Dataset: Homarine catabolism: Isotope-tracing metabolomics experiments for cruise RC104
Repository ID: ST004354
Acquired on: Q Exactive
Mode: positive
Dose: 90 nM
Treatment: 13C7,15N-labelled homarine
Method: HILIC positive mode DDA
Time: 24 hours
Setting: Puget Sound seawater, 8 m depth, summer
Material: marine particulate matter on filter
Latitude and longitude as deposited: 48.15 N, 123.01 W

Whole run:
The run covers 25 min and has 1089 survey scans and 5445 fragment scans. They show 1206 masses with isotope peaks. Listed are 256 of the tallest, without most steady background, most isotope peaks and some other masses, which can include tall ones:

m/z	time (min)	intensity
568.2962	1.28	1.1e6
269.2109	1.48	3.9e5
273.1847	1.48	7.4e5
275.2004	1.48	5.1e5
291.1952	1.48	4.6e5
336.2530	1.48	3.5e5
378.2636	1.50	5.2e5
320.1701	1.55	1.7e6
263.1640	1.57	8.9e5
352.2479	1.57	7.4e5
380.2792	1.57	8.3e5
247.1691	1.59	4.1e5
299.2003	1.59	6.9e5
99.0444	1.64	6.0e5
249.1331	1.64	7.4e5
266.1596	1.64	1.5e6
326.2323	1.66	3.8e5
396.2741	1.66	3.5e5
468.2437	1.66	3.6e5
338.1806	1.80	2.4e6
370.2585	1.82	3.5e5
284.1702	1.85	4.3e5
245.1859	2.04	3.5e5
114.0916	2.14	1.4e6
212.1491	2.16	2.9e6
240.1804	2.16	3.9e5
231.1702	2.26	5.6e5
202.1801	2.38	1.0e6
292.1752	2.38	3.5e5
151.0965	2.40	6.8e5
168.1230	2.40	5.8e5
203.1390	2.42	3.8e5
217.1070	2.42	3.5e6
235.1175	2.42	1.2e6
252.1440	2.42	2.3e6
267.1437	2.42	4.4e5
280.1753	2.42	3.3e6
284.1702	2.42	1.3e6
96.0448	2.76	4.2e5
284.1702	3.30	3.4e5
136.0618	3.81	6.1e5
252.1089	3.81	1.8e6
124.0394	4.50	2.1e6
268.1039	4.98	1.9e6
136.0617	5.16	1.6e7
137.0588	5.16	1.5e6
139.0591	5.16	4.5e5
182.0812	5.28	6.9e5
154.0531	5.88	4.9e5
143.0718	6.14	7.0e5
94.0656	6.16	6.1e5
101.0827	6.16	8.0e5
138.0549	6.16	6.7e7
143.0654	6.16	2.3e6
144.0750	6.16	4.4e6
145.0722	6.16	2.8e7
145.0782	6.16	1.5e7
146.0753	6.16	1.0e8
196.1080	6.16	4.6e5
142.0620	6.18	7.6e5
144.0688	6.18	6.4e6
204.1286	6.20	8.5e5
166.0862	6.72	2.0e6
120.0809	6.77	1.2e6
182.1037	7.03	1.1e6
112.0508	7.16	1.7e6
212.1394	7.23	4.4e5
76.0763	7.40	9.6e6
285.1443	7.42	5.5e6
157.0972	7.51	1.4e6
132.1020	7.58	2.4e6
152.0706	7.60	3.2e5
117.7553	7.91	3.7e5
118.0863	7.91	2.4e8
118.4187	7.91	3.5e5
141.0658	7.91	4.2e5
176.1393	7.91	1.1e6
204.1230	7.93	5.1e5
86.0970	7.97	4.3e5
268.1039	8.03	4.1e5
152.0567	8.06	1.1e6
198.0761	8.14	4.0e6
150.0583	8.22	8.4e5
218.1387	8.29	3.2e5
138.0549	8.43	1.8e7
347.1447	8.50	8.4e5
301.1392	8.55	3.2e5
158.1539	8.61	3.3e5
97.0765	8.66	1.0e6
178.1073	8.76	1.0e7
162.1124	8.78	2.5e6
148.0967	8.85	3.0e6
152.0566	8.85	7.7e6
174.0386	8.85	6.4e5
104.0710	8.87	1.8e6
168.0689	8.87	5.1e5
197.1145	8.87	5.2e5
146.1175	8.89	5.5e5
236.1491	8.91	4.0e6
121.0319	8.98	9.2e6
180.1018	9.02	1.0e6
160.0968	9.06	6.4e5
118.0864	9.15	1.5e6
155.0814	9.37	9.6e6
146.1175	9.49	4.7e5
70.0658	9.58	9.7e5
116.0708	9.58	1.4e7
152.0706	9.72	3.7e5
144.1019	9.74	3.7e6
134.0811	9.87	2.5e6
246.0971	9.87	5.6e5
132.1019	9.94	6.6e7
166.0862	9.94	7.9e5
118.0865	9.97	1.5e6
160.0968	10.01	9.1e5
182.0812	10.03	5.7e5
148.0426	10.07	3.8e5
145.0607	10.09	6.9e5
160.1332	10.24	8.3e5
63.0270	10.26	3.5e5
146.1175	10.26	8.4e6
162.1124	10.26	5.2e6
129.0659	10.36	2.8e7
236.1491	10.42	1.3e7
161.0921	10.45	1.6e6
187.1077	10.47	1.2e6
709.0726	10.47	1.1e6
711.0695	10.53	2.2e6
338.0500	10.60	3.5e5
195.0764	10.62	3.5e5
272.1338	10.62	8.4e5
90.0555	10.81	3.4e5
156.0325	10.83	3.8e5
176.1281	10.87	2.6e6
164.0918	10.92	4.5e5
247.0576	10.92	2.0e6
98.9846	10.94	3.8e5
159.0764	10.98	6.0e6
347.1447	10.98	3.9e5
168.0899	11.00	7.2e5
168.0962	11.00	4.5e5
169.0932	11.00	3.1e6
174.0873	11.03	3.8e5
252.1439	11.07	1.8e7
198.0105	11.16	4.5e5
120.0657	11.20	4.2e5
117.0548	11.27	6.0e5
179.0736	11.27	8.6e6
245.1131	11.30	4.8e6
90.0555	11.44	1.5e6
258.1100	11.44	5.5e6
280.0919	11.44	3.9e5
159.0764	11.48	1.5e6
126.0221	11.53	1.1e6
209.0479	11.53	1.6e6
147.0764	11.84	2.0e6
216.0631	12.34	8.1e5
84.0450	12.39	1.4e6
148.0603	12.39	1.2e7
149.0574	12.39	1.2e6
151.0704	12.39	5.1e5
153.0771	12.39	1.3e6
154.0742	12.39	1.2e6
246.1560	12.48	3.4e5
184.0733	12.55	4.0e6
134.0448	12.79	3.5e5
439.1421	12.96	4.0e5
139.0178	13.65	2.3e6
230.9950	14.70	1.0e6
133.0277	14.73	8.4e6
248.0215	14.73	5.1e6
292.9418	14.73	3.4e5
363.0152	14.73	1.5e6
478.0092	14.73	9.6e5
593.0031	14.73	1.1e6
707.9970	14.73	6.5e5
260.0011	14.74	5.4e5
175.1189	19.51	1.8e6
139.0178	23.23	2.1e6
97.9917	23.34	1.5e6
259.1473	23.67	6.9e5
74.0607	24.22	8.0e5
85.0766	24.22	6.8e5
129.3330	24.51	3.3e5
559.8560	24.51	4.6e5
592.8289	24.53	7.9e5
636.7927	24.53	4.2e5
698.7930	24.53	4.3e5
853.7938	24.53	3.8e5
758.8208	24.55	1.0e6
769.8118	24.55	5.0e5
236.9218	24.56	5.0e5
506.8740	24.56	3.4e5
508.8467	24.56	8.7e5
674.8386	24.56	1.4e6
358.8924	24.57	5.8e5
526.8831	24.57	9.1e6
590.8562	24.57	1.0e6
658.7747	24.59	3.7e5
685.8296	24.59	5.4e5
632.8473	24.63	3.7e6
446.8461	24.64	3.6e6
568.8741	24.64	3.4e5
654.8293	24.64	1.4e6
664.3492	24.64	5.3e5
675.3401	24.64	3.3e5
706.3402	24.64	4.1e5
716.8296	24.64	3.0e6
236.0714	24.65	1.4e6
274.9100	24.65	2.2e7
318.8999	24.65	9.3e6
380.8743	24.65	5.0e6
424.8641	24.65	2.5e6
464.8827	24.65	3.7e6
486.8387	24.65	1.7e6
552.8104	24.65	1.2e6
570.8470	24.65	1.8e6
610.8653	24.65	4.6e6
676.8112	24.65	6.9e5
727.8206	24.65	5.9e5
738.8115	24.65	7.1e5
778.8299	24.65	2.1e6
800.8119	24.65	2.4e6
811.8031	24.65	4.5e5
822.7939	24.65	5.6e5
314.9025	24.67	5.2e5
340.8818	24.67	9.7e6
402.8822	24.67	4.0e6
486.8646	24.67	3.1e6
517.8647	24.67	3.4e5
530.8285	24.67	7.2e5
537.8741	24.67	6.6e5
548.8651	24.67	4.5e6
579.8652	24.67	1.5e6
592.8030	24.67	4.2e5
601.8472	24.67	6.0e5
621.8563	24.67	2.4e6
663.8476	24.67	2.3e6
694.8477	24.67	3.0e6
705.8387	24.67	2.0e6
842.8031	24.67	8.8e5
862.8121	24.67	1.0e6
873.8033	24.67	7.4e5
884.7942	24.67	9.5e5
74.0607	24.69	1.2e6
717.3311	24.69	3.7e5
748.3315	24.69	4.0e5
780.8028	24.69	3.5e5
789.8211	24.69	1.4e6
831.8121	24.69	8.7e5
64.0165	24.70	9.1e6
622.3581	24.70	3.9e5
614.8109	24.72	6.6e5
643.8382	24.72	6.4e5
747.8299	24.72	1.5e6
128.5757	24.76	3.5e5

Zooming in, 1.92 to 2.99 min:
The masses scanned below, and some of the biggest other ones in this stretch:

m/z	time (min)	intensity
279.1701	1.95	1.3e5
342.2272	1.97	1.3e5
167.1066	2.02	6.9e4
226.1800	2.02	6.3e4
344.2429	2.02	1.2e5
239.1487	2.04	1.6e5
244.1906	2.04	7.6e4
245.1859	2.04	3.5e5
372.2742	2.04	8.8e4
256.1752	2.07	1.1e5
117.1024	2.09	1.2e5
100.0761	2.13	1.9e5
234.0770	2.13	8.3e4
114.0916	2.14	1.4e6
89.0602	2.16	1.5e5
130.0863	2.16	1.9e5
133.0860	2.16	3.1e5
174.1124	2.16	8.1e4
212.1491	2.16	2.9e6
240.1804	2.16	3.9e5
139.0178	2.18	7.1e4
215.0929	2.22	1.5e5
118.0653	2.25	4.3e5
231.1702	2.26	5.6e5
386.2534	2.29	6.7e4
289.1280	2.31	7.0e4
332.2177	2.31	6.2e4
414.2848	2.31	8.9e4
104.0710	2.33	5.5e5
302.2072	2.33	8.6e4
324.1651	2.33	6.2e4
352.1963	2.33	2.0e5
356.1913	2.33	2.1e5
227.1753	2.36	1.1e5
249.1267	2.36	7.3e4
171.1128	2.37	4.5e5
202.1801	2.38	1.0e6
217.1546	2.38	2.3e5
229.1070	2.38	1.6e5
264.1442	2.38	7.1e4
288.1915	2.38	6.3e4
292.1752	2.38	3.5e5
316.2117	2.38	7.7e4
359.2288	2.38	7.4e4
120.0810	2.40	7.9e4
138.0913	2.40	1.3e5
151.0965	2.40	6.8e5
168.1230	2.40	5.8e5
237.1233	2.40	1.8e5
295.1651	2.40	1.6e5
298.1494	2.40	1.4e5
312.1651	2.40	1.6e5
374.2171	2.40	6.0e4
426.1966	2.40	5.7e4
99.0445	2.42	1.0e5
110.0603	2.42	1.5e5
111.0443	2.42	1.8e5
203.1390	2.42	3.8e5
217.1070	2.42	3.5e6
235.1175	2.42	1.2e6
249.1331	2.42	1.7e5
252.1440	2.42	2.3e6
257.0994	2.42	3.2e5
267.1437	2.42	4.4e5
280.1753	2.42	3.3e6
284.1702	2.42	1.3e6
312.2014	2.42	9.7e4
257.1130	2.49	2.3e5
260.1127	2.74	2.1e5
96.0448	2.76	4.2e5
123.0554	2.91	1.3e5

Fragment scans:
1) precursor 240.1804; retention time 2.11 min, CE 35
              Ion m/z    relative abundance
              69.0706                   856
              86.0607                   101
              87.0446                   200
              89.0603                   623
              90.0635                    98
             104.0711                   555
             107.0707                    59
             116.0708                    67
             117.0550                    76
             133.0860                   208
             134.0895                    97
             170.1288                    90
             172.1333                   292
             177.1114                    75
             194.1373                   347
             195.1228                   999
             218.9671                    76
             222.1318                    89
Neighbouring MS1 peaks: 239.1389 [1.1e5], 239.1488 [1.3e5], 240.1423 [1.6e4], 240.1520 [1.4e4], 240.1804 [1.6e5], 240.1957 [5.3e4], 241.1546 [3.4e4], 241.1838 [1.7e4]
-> The ion is C10H26NO5+. Class: Organooxygen compounds. This scan alone may not settle the call.
Peak formulas, by exact mass:
- m/z 69.0706 C5H9+
- m/z 87.0446 C4H7O2+
- m/z 89.0603 C4H9O2+
- m/z 107.0707 C4H11O3+
- m/z 117.0550 C5H9O3+
- m/z 172.1333 C9H18NO2+
- m/z 195.1228 C8H19O5+

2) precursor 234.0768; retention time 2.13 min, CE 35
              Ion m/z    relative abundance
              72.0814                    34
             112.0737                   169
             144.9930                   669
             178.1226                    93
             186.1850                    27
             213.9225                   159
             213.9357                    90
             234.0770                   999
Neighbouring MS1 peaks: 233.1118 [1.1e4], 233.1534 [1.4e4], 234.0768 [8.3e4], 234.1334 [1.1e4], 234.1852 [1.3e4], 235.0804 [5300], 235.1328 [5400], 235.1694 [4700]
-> Tentatively C[N+](C)(CCO)CCCS(=O)(=O)[O-] (C7H17NO4S, [M+Na]+). Class: Organic sulfonic acids and derivatives.
Peak formulas, by exact mass:
- m/z 72.0814 C4H10N+
- m/z 112.0737 C4H11NNaO+
- m/z 144.9930 C3H6NaO3S+
- m/z 234.0770 C7H17NNaO4S+ precursor
Possible structures for C7H17NO4S [M+Na]+ (probability):
- C[N+](C)(CCO)CCCS(=O)(=O)[O-]: 51%
- not listed: 49%

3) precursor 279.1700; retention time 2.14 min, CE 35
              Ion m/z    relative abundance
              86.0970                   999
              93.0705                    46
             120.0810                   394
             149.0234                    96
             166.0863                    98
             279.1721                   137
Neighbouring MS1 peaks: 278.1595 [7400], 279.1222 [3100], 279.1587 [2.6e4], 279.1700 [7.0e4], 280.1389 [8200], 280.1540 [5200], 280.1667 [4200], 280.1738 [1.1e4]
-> [M+H]+ of C15H22N2O3; a weak lead is H-Leu-Phe-OH, CC(C)CC(N)C(=O)NC(Cc1ccccc1)C(=O)O or something close to it. Class: Carboxylic acids and derivatives.
Peak formulas, by exact mass:
- m/z 86.0970 C5H12N+
- m/z 93.0705 C7H9+
- m/z 120.0810 C8H10N+
- m/z 149.0234 C8H5O3+
- m/z 166.0863 C9H12NO2+
- m/z 279.1721 C15H23N2O3+ precursor

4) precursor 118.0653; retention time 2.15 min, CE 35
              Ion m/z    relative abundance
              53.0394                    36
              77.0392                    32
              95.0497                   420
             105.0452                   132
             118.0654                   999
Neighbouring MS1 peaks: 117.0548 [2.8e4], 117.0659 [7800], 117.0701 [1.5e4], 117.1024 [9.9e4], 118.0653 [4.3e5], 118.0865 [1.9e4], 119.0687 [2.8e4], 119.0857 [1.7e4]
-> Best ion formula, uncertain: C8H8N+.

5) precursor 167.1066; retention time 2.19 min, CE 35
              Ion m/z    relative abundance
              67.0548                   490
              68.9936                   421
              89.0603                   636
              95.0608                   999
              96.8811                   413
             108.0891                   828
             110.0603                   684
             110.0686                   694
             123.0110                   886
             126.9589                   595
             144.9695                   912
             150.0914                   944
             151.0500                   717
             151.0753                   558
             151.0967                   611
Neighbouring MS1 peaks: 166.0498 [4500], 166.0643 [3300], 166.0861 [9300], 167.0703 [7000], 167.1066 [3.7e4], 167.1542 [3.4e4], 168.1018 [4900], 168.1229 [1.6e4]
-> The ion is C10H15O2+. This scan alone may not settle the call. Some main peaks are unassigned, so the spectrum may be mixed. The spectrum may be mixed.

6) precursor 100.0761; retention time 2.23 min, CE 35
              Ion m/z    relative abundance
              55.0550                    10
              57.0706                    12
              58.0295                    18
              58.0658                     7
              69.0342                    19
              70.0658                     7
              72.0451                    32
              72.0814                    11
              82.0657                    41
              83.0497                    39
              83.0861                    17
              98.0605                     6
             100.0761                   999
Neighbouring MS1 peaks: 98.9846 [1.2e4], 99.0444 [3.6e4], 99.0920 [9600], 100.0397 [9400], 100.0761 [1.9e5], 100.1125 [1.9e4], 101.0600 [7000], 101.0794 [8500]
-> Ion C5H10NO+, likely [M+H]+ of C5H9NO; structure open.
Peak formulas, by exact mass:
- m/z 55.0550 C4H7+
- m/z 57.0706 C4H9+
- m/z 58.0295 C2H4NO+
- m/z 58.0658 C3H8N+
- m/z 69.0342 C4H5O+
- m/z 70.0658 C4H8N+
- m/z 72.0451 C3H6NO+
- m/z 72.0814 C4H10N+
- m/z 82.0657 C5H8N+
- m/z 83.0497 C5H7O+
- m/z 100.0761 C5H10NO+ precursor
Possible structures for C5H9NO [M+H]+ (probability):
- Butyl isocyanate, CCCCN=C=O: 16%
- 4-ethylazetidin-2-one, CCC1CC(=O)N1: 7%
- not listed: 77%

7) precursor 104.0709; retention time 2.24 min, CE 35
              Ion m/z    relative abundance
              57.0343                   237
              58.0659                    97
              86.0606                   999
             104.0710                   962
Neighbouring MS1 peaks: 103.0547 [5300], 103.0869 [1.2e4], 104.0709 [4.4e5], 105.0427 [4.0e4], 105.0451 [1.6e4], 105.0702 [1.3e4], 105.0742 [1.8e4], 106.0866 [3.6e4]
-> [M+H]+ of C4H9NO2, probably 3-aminoisobutanoic acid, CC(CN)C(=O)O.
Peak formulas, by exact mass:
- m/z 57.0343 C3H5O+
- m/z 58.0659 C3H8N+
- m/z 86.0606 C4H8NO+
- m/z 104.0710 C4H10NO2+ precursor
Possible structures for C4H9NO2 [M+H]+ (probability):
- 3-aminoisobutanoic acid, CC(CN)C(=O)O: 80%
- not listed: 20%

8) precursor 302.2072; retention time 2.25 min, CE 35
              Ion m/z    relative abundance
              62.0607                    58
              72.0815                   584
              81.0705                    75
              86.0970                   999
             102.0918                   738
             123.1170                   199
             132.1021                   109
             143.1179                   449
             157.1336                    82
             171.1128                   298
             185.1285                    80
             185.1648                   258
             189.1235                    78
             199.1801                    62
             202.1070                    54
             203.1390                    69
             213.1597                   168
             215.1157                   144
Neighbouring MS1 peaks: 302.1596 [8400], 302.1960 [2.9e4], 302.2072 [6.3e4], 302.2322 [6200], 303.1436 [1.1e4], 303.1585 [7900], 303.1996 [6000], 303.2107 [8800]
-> Ion C14H28N3O4+, likely [M+H]+ of C14H27N3O4; structure open.
Peak formulas, by exact mass:
- m/z 62.0607 C2H8NO+
- m/z 72.0815 C4H10N+
- m/z 81.0705 C6H9+
- m/z 86.0970 C5H12N+
- m/z 102.0918 C5H12NO+
- m/z 123.1170 C9H15+
- m/z 132.1021 C6H14NO2+
- m/z 143.1179 C7H15N2O+
- m/z 157.1336 C8H17N2O+
- m/z 171.1128 C8H15N2O2+
- m/z 185.1285 C9H17N2O2+
- m/z 185.1648 C10H21N2O+
- m/z 189.1235 C8H17N2O3+
- m/z 199.1801 C11H23N2O+
- m/z 203.1390 C9H19N2O3+
- m/z 213.1597 C11H21N2O2+

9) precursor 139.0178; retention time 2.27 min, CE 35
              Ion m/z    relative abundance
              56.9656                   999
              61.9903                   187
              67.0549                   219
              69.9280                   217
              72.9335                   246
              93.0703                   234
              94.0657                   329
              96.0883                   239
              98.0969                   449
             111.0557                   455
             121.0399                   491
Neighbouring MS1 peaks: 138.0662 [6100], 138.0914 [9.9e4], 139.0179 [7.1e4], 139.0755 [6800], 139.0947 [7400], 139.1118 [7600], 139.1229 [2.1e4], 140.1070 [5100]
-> Reads as calcium adduct ion (CaC4H7N2O+). This scan alone may not settle the call.

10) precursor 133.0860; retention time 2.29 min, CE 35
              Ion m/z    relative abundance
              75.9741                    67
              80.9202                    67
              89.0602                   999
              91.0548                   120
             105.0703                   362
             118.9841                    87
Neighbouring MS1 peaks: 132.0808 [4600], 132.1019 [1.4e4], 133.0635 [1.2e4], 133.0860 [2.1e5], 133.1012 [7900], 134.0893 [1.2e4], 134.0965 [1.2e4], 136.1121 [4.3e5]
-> Small ions: 89.0602 C4H9O2+. No confident formula. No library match.

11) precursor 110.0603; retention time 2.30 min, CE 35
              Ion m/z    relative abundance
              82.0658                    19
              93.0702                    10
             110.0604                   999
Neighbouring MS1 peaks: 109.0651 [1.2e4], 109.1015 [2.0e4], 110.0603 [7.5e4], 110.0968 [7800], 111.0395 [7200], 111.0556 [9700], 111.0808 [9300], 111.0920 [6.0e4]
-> The ion is C6H8NO+. This scan alone may not settle the call.
Peak formulas, by exact mass:
- m/z 82.0658 C5H8N+
- m/z 110.0604 C6H8NO+ precursor
Possible structures for C6H7NO [M+H]+ (probability):
- Cn1cccc1C=O: 11%
- not listed: 89%

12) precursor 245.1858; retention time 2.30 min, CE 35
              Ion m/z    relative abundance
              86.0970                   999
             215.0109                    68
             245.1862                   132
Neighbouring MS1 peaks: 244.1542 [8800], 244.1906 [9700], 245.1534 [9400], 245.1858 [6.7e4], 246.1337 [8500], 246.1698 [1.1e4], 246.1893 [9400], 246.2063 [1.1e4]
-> Ion C12H25N2O3+, likely [M+H]+ of C12H24N2O3; structure open. Class: Carboxylic acids and derivatives.
Peak formulas, by exact mass:
- m/z 86.0970 C5H12N+
- m/z 245.1862 C12H25N2O3+ precursor
Possible structures for C12H24N2O3 [M+H]+ (probability):
- Isoleucylisoleucine, CCC(C)C(N)C(=O)NC(C(=O)O)C(C)CC: 6%
- Leucylleucine, CC(C)CC(N)C(=O)NC(CC(C)C)C(=O)O: 5%
- H-Leu-Ile-OH, CCC(C)C(NC(=O)C(N)CC(C)C)C(=O)O: 5%
- H-Ile-Leu-OH, CCC(C)C(N)C(=O)NC(CC(C)C)C(=O)O: 4%
- not listed: 80%

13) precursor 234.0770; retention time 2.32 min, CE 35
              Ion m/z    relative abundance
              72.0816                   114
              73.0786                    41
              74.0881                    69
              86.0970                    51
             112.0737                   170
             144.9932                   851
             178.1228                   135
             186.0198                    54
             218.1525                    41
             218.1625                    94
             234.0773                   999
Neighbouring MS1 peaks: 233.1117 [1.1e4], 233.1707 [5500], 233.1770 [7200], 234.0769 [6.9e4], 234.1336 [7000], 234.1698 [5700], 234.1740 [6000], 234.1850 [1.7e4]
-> Tentatively C[N+](C)(CCO)CCCS(=O)(=O)[O-] (C7H17NO4S, [M+Na]+). Class: Organic sulfonic acids and derivatives.
Peak formulas, by exact mass:
- m/z 72.0816 C4H10N+
- m/z 86.0970 C5H12N+
- m/z 112.0737 C4H11NNaO+
- m/z 144.9932 C3H6NaO3S+
- m/z 234.0773 C7H17NNaO4S+ precursor
Possible structures for C7H17NO4S [M+Na]+ (probability):
- C[N+](C)(CCO)CCCS(=O)(=O)[O-]: 51%
- not listed: 49%

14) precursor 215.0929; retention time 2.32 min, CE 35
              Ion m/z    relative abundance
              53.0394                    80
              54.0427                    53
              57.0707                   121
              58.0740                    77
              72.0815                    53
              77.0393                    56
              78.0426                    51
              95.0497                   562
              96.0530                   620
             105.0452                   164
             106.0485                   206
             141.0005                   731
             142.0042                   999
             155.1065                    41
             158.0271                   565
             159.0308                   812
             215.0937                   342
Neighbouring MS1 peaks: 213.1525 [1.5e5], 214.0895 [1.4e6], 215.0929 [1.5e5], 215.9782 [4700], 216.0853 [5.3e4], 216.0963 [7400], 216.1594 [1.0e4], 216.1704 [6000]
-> Losses from the precursor: C4H8 to 159.0308. Small ions: 105.0452 C6H5N2+, 95.0497 C6H7O+, 77.0393 C6H5+, 72.0815 C4H10N+. No confident formula. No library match.

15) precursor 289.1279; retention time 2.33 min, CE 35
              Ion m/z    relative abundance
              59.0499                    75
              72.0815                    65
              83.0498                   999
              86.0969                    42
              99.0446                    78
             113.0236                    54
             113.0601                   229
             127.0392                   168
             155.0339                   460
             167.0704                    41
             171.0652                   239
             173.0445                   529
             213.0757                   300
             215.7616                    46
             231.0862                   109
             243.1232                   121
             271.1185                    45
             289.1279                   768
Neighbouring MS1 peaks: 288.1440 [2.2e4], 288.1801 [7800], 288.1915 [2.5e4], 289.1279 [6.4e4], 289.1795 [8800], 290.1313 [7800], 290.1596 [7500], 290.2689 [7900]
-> Ion C13H21O7+, likely [M+H]+ of C13H20O7; structure open.
Peak formulas, by exact mass:
- m/z 59.0499 C3H7O+
- m/z 83.0498 C5H7O+
- m/z 99.0446 C5H7O2+
- m/z 113.0236 C5H5O3+
- m/z 113.0601 C6H9O2+
- m/z 127.0392 C6H7O3+
- m/z 155.0339 C7H7O4+
- m/z 167.0704 C9H11O3+
- m/z 171.0652 C8H11O4+
- m/z 173.0445 C7H9O5+
- m/z 213.0757 C10H13O5+
- m/z 231.0862 C10H15O6+
- m/z 243.1232 C12H19O5+
- m/z 271.1185 C13H19O6+
- m/z 289.1279 C13H21O7+ precursor
Possible structures for C13H20O7 [M+H]+ (probability):
- CC1(C)OCC(C2OC(=O)C3(CO)OC(C)(C)OC23)O1: 20%
- CC1(C)OC2OC(COC=O)C3OC(C)(C)OC3C2O1: 8%
- CC1(C)OCC(C2OC(=O)C(O)C3OC(C)(C)OC23)O1: 7%
- not listed: 65%

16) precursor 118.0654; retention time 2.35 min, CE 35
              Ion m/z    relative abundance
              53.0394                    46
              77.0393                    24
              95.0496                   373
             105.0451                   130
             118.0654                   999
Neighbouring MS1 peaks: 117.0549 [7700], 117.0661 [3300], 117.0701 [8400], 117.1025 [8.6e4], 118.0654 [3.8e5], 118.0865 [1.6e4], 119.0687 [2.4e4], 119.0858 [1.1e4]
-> Best ion formula, uncertain: C8H8N+.

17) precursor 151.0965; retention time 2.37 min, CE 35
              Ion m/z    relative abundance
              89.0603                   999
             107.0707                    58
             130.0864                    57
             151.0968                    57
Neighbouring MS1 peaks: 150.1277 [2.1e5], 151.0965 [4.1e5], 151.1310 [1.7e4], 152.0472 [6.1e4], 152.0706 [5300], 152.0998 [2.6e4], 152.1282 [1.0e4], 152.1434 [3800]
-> The ion is C6H15O4+. Class: Organooxygen compounds.
Peak formulas, by exact mass:
- m/z 89.0603 C4H9O2+
- m/z 107.0707 C4H11O3+
- m/z 151.0968 C6H15O4+ precursor

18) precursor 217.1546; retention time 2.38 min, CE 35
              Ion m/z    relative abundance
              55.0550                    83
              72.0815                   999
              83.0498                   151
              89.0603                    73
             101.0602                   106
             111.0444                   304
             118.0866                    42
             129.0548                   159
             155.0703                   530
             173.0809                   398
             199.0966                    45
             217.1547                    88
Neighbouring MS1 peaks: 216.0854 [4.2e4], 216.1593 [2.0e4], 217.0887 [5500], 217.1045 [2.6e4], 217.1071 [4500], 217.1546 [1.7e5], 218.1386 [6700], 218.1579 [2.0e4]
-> Ion C10H21N2O3+, likely [M+H]+ of C10H20N2O3; structure open. Class: Carboxylic acids and derivatives.
Peak formulas, by exact mass:
- m/z 55.0550 C4H7+
- m/z 72.0815 C4H10N+
- m/z 83.0498 C5H7O+
- m/z 89.0603 C4H9O2+
- m/z 101.0602 C5H9O2+
- m/z 111.0444 C6H7O2+
- m/z 118.0866 C5H12NO2+
- m/z 129.0548 C6H9O3+
- m/z 217.1547 C10H21N2O3+ precursor

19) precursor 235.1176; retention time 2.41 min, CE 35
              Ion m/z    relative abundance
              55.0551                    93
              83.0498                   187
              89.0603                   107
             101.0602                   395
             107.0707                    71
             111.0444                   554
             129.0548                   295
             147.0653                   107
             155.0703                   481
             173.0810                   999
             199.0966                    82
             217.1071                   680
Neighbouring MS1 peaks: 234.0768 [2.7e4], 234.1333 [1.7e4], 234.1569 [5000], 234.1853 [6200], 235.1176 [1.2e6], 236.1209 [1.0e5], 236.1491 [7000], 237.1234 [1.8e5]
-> Tentatively 6-[2-(2-hydroxyethoxy)ethoxy]-6-oxohexanoic acid, O=C(O)CCCCC(=O)OCCOCCO (C10H18O6, [M+H]+). Class: Hydroxy acids and derivatives.
Peak formulas, by exact mass:
- m/z 55.0551 C4H7+
- m/z 83.0498 C5H7O+
- m/z 89.0603 C4H9O2+
- m/z 101.0602 C5H9O2+
- m/z 107.0707 C4H11O3+
- m/z 111.0444 C6H7O2+
- m/z 129.0548 C6H9O3+
- m/z 147.0653 C6H11O4+
- m/z 155.0703 C8H11O3+
- m/z 173.0810 C8H13O4+
- m/z 199.0966 C10H15O4+
- m/z 217.1071 C10H17O5+
Possible structures for C10H18O6 [M+H]+ (probability):
- 6-[2-(2-hydroxyethoxy)ethoxy]-6-oxohexanoic acid, O=C(O)CCCCC(=O)OCCOCCO: 53%
- bis(2-hydroxyethyl) hexanedioate, O=C(CCCCC(=O)OCCO)OCCO: 18%
- not listed: 29%

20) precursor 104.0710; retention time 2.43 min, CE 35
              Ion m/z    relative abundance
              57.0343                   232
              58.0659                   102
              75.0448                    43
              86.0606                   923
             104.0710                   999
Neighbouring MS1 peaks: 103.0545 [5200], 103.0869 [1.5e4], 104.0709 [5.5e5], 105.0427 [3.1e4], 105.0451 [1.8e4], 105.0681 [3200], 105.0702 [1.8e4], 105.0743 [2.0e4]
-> [M+H]+ of C4H9NO2, probably 3-aminoisobutanoic acid, CC(CN)C(=O)O.
Peak formulas, by exact mass:
- m/z 57.0343 C3H5O+
- m/z 58.0659 C3H8N+
- m/z 75.0448 C3H7O2+
- m/z 86.0606 C4H8NO+
- m/z 104.0710 C4H10NO2+ precursor
Possible structures for C4H9NO2 [M+H]+ (probability):
- 3-aminoisobutanoic acid, CC(CN)C(=O)O: 80%
- not listed: 20%

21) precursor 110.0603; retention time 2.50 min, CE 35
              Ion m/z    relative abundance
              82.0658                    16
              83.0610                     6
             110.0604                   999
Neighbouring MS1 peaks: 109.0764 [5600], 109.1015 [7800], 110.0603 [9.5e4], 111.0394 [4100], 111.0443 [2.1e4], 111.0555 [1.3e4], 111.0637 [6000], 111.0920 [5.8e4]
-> The ion is C6H8NO+.
Peak formulas, by exact mass:
- m/z 82.0658 C5H8N+
- m/z 110.0604 C6H8NO+ precursor
Possible structures for C6H7NO [M+H]+ (probability):
- Cn1cccc1C=O: 13%
- not listed: 87%

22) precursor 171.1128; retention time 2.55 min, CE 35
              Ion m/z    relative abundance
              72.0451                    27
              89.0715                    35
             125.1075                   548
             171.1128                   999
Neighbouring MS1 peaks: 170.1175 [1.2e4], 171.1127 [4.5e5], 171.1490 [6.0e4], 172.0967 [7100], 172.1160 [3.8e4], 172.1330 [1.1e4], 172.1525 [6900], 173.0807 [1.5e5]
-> The ion is C8H15N2O2+.
Peak formulas, by exact mass:
- m/z 72.0451 C3H6NO+
- m/z 89.0715 C3H9N2O+
- m/z 125.1075 C7H13N2+
- m/z 171.1128 C8H15N2O2+ precursor

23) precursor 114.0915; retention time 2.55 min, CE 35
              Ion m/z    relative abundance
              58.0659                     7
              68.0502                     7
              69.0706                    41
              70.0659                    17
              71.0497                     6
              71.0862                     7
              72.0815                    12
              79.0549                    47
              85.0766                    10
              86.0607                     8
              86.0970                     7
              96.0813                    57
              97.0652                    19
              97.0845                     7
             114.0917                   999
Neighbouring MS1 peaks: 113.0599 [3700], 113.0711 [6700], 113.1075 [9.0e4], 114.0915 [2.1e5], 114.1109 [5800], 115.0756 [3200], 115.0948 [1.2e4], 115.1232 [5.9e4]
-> The ion is C6H12NO+.
Peak formulas, by exact mass:
- m/z 58.0659 C3H8N+
- m/z 68.0502 C4H6N+
- m/z 69.0706 C5H9+
- m/z 70.0659 C4H8N+
- m/z 71.0497 C4H7O+
- m/z 71.0862 C5H11+
- m/z 72.0815 C4H10N+
- m/z 79.0549 C6H7+
- m/z 86.0607 C4H8NO+
- m/z 86.0970 C5H12N+
- m/z 96.0813 C6H10N+
- m/z 97.0652 C6H9O+
- m/z 114.0917 C6H12NO+ precursor

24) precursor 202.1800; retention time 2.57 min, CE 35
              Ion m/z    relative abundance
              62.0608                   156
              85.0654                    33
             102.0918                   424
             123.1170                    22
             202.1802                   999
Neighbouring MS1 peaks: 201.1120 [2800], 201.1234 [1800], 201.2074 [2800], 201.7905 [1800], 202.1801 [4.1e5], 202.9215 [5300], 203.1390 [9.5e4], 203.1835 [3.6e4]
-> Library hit: 4-Hydroxy-1-(2-hydroxyethyl)-2,2,6,6-tetramethylpiperidine; C11H23NO2; [M+H]+; CC1(C)CC(O)CC(C)(C)N1CCO. Stereochemistry is not determined.
Peak formulas, by exact mass:
- m/z 62.0608 C2H8NO+
- m/z 85.0654 C5H9O+
- m/z 102.0918 C5H12NO+
- m/z 123.1170 C9H15+
- m/z 202.1802 C11H24NO2+ precursor

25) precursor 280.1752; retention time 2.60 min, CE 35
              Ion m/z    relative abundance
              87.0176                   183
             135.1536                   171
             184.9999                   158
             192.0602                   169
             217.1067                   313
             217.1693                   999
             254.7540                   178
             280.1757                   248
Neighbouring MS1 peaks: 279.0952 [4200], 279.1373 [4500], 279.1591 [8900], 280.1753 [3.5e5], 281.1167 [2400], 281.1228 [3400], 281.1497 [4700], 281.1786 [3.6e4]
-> Best ion formula, uncertain: C12H26NO6+. This scan alone may not settle the call.

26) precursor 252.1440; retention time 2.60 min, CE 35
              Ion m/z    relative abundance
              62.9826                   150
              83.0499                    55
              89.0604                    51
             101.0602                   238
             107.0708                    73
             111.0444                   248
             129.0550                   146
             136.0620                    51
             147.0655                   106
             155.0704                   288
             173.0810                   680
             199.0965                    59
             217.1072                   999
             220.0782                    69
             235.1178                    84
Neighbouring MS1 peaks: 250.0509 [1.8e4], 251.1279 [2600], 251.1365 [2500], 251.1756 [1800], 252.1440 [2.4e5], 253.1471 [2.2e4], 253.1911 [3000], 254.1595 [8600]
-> Elutes with scan 19, and the two masses fit one molecule, C10H18O6, as [M+H]+ there and [M+NH4]+ here. The ion is then C10H22NO6+.
Peak formulas, by exact mass:
- m/z 83.0499 C5H7O+
- m/z 89.0604 C4H9O2+
- m/z 101.0602 C5H9O2+
- m/z 107.0708 C4H11O3+
- m/z 111.0444 C6H7O2+
- m/z 129.0550 C6H9O3+
- m/z 147.0655 C6H11O4+
- m/z 155.0704 C8H11O3+
- m/z 173.0810 C8H13O4+
- m/z 199.0965 C10H15O4+
- m/z 217.1072 C10H17O5+
- m/z 235.1178 C10H19O6+

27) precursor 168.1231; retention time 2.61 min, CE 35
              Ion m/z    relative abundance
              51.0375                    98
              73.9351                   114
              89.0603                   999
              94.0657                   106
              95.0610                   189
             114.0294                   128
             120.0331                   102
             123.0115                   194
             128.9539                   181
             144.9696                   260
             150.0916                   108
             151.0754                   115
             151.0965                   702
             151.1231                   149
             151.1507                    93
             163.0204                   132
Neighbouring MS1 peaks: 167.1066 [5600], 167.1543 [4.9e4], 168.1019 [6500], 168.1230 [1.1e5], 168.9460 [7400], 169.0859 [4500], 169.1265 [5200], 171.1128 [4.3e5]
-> [M+NH4]+ of C6H14O4, probably Triethylene glycol, OCCOCCOCCO.

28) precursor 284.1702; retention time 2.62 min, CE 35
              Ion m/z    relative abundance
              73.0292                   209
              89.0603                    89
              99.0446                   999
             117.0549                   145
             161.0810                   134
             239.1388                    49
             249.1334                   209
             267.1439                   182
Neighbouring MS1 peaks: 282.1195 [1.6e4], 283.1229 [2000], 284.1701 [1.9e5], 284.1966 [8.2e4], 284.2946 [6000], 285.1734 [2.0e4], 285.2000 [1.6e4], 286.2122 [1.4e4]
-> The ion is C11H26NO7+.
Peak formulas, by exact mass:
- m/z 73.0292 C3H5O2+
- m/z 89.0603 C4H9O2+
- m/z 99.0446 C5H7O2+
- m/z 117.0549 C5H9O3+
- m/z 249.1334 C11H21O6+
- m/z 267.1439 C11H23O7+

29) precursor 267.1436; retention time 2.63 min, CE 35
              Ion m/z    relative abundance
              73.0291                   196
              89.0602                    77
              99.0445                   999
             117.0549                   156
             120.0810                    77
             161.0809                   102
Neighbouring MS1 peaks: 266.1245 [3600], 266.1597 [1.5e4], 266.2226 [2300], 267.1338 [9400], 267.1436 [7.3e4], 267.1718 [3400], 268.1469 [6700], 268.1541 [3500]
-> Appears at about the same time as scan 28, and the two masses fit one molecule, C11H22O7, as [M+NH4]+ there and [M+H]+ here. The ion is then C11H23O7+.
Peak formulas, by exact mass:
- m/z 73.0291 C3H5O2+
- m/z 89.0602 C4H9O2+
- m/z 99.0445 C5H7O2+
- m/z 117.0549 C5H9O3+
- m/z 161.0809 C7H13O4+

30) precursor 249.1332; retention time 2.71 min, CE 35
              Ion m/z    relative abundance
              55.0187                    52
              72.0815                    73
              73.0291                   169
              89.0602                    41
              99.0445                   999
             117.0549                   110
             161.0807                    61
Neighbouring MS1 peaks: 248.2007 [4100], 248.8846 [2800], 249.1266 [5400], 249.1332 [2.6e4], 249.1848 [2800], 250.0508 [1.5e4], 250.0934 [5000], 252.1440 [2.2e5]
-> Appears at about the same time as scan 28, and together they fit one molecule, C11H22O7, as [M+NH4]+ there and [M+H-H2O]+ here. That would make the ion C11H21O6+.
Peak formulas, by exact mass:
- m/z 55.0187 C3H3O+
- m/z 73.0291 C3H5O2+
- m/z 89.0602 C4H9O2+
- m/z 99.0445 C5H7O2+
- m/z 117.0549 C5H9O3+
- m/z 161.0807 C7H13O4+
Possible structures for C11H20O6 [M+H]+ (probability):
- 2-[2-[2-(2-hydroxyethoxy)ethoxy]ethoxy]ethyl prop-2-enoate, C=CC(=O)OCCOCCOCCOCCO: 23%
- O=C1CCOCCOCCOCCOCCO1 (in silico): 4%
- not listed: 73%

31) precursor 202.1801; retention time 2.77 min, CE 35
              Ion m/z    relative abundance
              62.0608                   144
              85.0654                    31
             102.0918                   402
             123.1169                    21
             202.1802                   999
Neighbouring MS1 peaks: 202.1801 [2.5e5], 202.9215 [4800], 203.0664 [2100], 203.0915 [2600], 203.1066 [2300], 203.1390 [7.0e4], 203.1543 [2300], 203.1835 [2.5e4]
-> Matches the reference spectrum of 4-Hydroxy-1-(2-hydroxyethyl)-2,2,6,6-tetramethylpiperidine. Formula C11H23NO2, ion [M+H]+, structure CC1(C)CC(O)CC(C)(C)N1CCO.
Peak formulas, by exact mass:
- m/z 62.0608 C2H8NO+
- m/z 85.0654 C5H9O+
- m/z 102.0918 C5H12NO+
- m/z 123.1169 C9H15+
- m/z 202.1802 C11H24NO2+ precursor

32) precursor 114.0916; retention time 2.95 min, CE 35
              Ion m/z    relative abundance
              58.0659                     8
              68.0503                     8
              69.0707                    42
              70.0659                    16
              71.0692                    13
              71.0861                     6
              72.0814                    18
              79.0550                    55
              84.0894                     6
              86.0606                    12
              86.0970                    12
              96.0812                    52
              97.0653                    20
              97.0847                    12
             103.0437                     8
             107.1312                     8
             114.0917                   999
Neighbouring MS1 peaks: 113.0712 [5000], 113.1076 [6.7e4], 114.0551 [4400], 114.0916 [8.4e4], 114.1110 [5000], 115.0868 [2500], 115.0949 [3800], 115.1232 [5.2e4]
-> Tentatively Caprolactam, OC1=NCCCCC1 (C6H11NO, [M+H]+).
Peak formulas, by exact mass:
- m/z 58.0659 C3H8N+
- m/z 68.0503 C4H6N+
- m/z 69.0707 C5H9+
- m/z 70.0659 C4H8N+
- m/z 71.0861 C5H11+
- m/z 72.0814 C4H10N+
- m/z 79.0550 C6H7+
- m/z 86.0606 C4H8NO+
- m/z 86.0970 C5H12N+
- m/z 96.0812 C6H10N+
- m/z 97.0653 C6H9O+
- m/z 114.0917 C6H12NO+ precursor
Possible structures for C6H11NO [M+H]+ (probability):
- Caprolactam, OC1=NCCCCC1: 70%
- not listed: 30%

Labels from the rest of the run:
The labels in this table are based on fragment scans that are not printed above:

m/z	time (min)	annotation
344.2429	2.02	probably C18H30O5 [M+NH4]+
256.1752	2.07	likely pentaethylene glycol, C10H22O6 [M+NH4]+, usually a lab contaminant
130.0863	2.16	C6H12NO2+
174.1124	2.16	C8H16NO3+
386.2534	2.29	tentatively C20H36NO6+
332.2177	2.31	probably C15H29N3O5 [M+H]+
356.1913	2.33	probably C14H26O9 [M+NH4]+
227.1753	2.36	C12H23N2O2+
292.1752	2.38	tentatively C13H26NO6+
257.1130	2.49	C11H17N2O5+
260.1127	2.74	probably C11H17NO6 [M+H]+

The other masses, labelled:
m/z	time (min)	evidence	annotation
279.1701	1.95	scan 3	tentatively H-Leu-Phe-OH or an isomer, C15H22N2O3 [M+H]+
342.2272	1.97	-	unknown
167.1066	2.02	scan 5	probably C10H15O2+ (the spectrum may be mixed)
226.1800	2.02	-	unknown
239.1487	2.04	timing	probably [M+H]+ of the molecule that gives 256.1752 (likely pentaethylene glycol), usually a lab contaminant
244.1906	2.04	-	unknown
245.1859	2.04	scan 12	probably C12H24N2O3 [M+H]+
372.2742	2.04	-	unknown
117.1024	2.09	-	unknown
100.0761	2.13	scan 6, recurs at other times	probably C5H9NO [M+H]+ (perhaps background, or a peak's tail)
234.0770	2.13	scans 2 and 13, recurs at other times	tentatively C[N+](C)(CCO)CCCS(=O)(=O)[O-], C7H17NO4S [M+Na]+, usually a lab contaminant (perhaps background, or a peak's tail)
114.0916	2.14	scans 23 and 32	tentatively Caprolactam, C6H11NO [M+H]+, usually a lab contaminant
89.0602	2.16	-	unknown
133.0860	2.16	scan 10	unknown
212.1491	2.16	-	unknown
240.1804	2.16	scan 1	probably C10H26NO5+
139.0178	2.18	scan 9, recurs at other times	probably a calcium adduct ion (perhaps background, or a peak's tail)
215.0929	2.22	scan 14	unknown
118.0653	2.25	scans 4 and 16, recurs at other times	tentatively C8H8N+ (perhaps background, or a peak's tail)
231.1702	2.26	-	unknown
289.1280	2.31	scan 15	probably C13H20O7 [M+H]+
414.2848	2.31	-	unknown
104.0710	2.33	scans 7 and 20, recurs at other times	likely 3-aminoisobutanoic acid, C4H9NO2 [M+H]+ (perhaps background, or a peak's tail)
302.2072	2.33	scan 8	probably C14H27N3O4 [M+H]+
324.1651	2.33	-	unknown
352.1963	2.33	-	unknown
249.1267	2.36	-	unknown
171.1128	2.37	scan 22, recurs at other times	C8H15N2O2+ (perhaps background, or a peak's tail)
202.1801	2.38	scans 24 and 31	putatively 4-Hydroxy-1-(2-hydroxyethyl)-2,2,6,6-tetramethylpiperidine, C11H23NO2 [M+H]+, usually a lab contaminant
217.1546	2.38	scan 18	probably C10H20N2O3 [M+H]+
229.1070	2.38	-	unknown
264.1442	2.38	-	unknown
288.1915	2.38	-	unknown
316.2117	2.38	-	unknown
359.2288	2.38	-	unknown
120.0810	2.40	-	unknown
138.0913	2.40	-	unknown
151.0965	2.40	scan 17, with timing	probably [M+H]+ of the molecule that gives 168.1230 (likely Triethylene glycol), usually a lab contaminant
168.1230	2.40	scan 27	likely Triethylene glycol, C6H14O4 [M+NH4]+, usually a lab contaminant
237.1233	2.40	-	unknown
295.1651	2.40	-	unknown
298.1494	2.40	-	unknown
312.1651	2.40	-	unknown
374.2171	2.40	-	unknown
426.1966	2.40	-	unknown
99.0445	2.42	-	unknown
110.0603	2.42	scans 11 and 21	probably C6H8NO+
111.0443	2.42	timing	probably an in-source fragment of the molecule that gives 235.1175 (C10H18O6), usually a lab contaminant
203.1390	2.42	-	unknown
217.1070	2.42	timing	probably [M+H-H2O]+ of the molecule that gives 235.1175 (C10H18O6), usually a lab contaminant
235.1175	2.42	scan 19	tentatively 6-[2-(2-hydroxyethoxy)ethoxy]-6-oxohexanoic acid, C10H18O6 [M+H]+, usually a lab contaminant
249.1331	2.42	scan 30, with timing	probably [M+H-H2O]+ of the molecule that gives 284.1702 (C11H22O7)
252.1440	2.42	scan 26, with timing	probably [M+NH4]+ of the molecule that gives 235.1175 (C10H18O6), usually a lab contaminant
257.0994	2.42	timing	probably [M+Na]+ of the molecule that gives 235.1175 (C10H18O6), usually a lab contaminant
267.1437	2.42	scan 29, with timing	probably [M+H]+ of the molecule that gives 284.1702 (C11H22O7)
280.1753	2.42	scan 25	tentatively C12H26NO6+
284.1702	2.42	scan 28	C11H26NO7+, which with 267.1437 and 249.1331 fits [M+NH4]+ of C11H22O7
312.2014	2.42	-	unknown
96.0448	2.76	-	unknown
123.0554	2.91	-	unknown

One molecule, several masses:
- At 2.07 min, 2 masses probably come from one molecule, likely pentaethylene glycol (C10H22O6), usually a lab contaminant: 256.1752 [M+NH4]+ and 239.1487 [M+H]+.
- At 2.40 min, 2 masses probably come from one molecule, likely Triethylene glycol (C6H14O4), usually a lab contaminant: 168.1230 [M+NH4]+ and 151.0965 [M+H]+.
- At 2.42 min, 5 masses probably come from one molecule, tentatively 6-[2-(2-hydroxyethoxy)ethoxy]-6-oxohexanoic acid (C10H18O6), usually a lab contaminant: 235.1175 [M+H]+, 257.0994 [M+Na]+, 252.1440 [M+NH4]+, 217.1070 [M+H-H2O]+ and 111.0443 fragment.
- At 2.42 min, 3 masses probably come from one molecule, C11H22O7: 284.1702 [M+NH4]+, 267.1437 [M+H]+ and 249.1331 [M+H-H2O]+.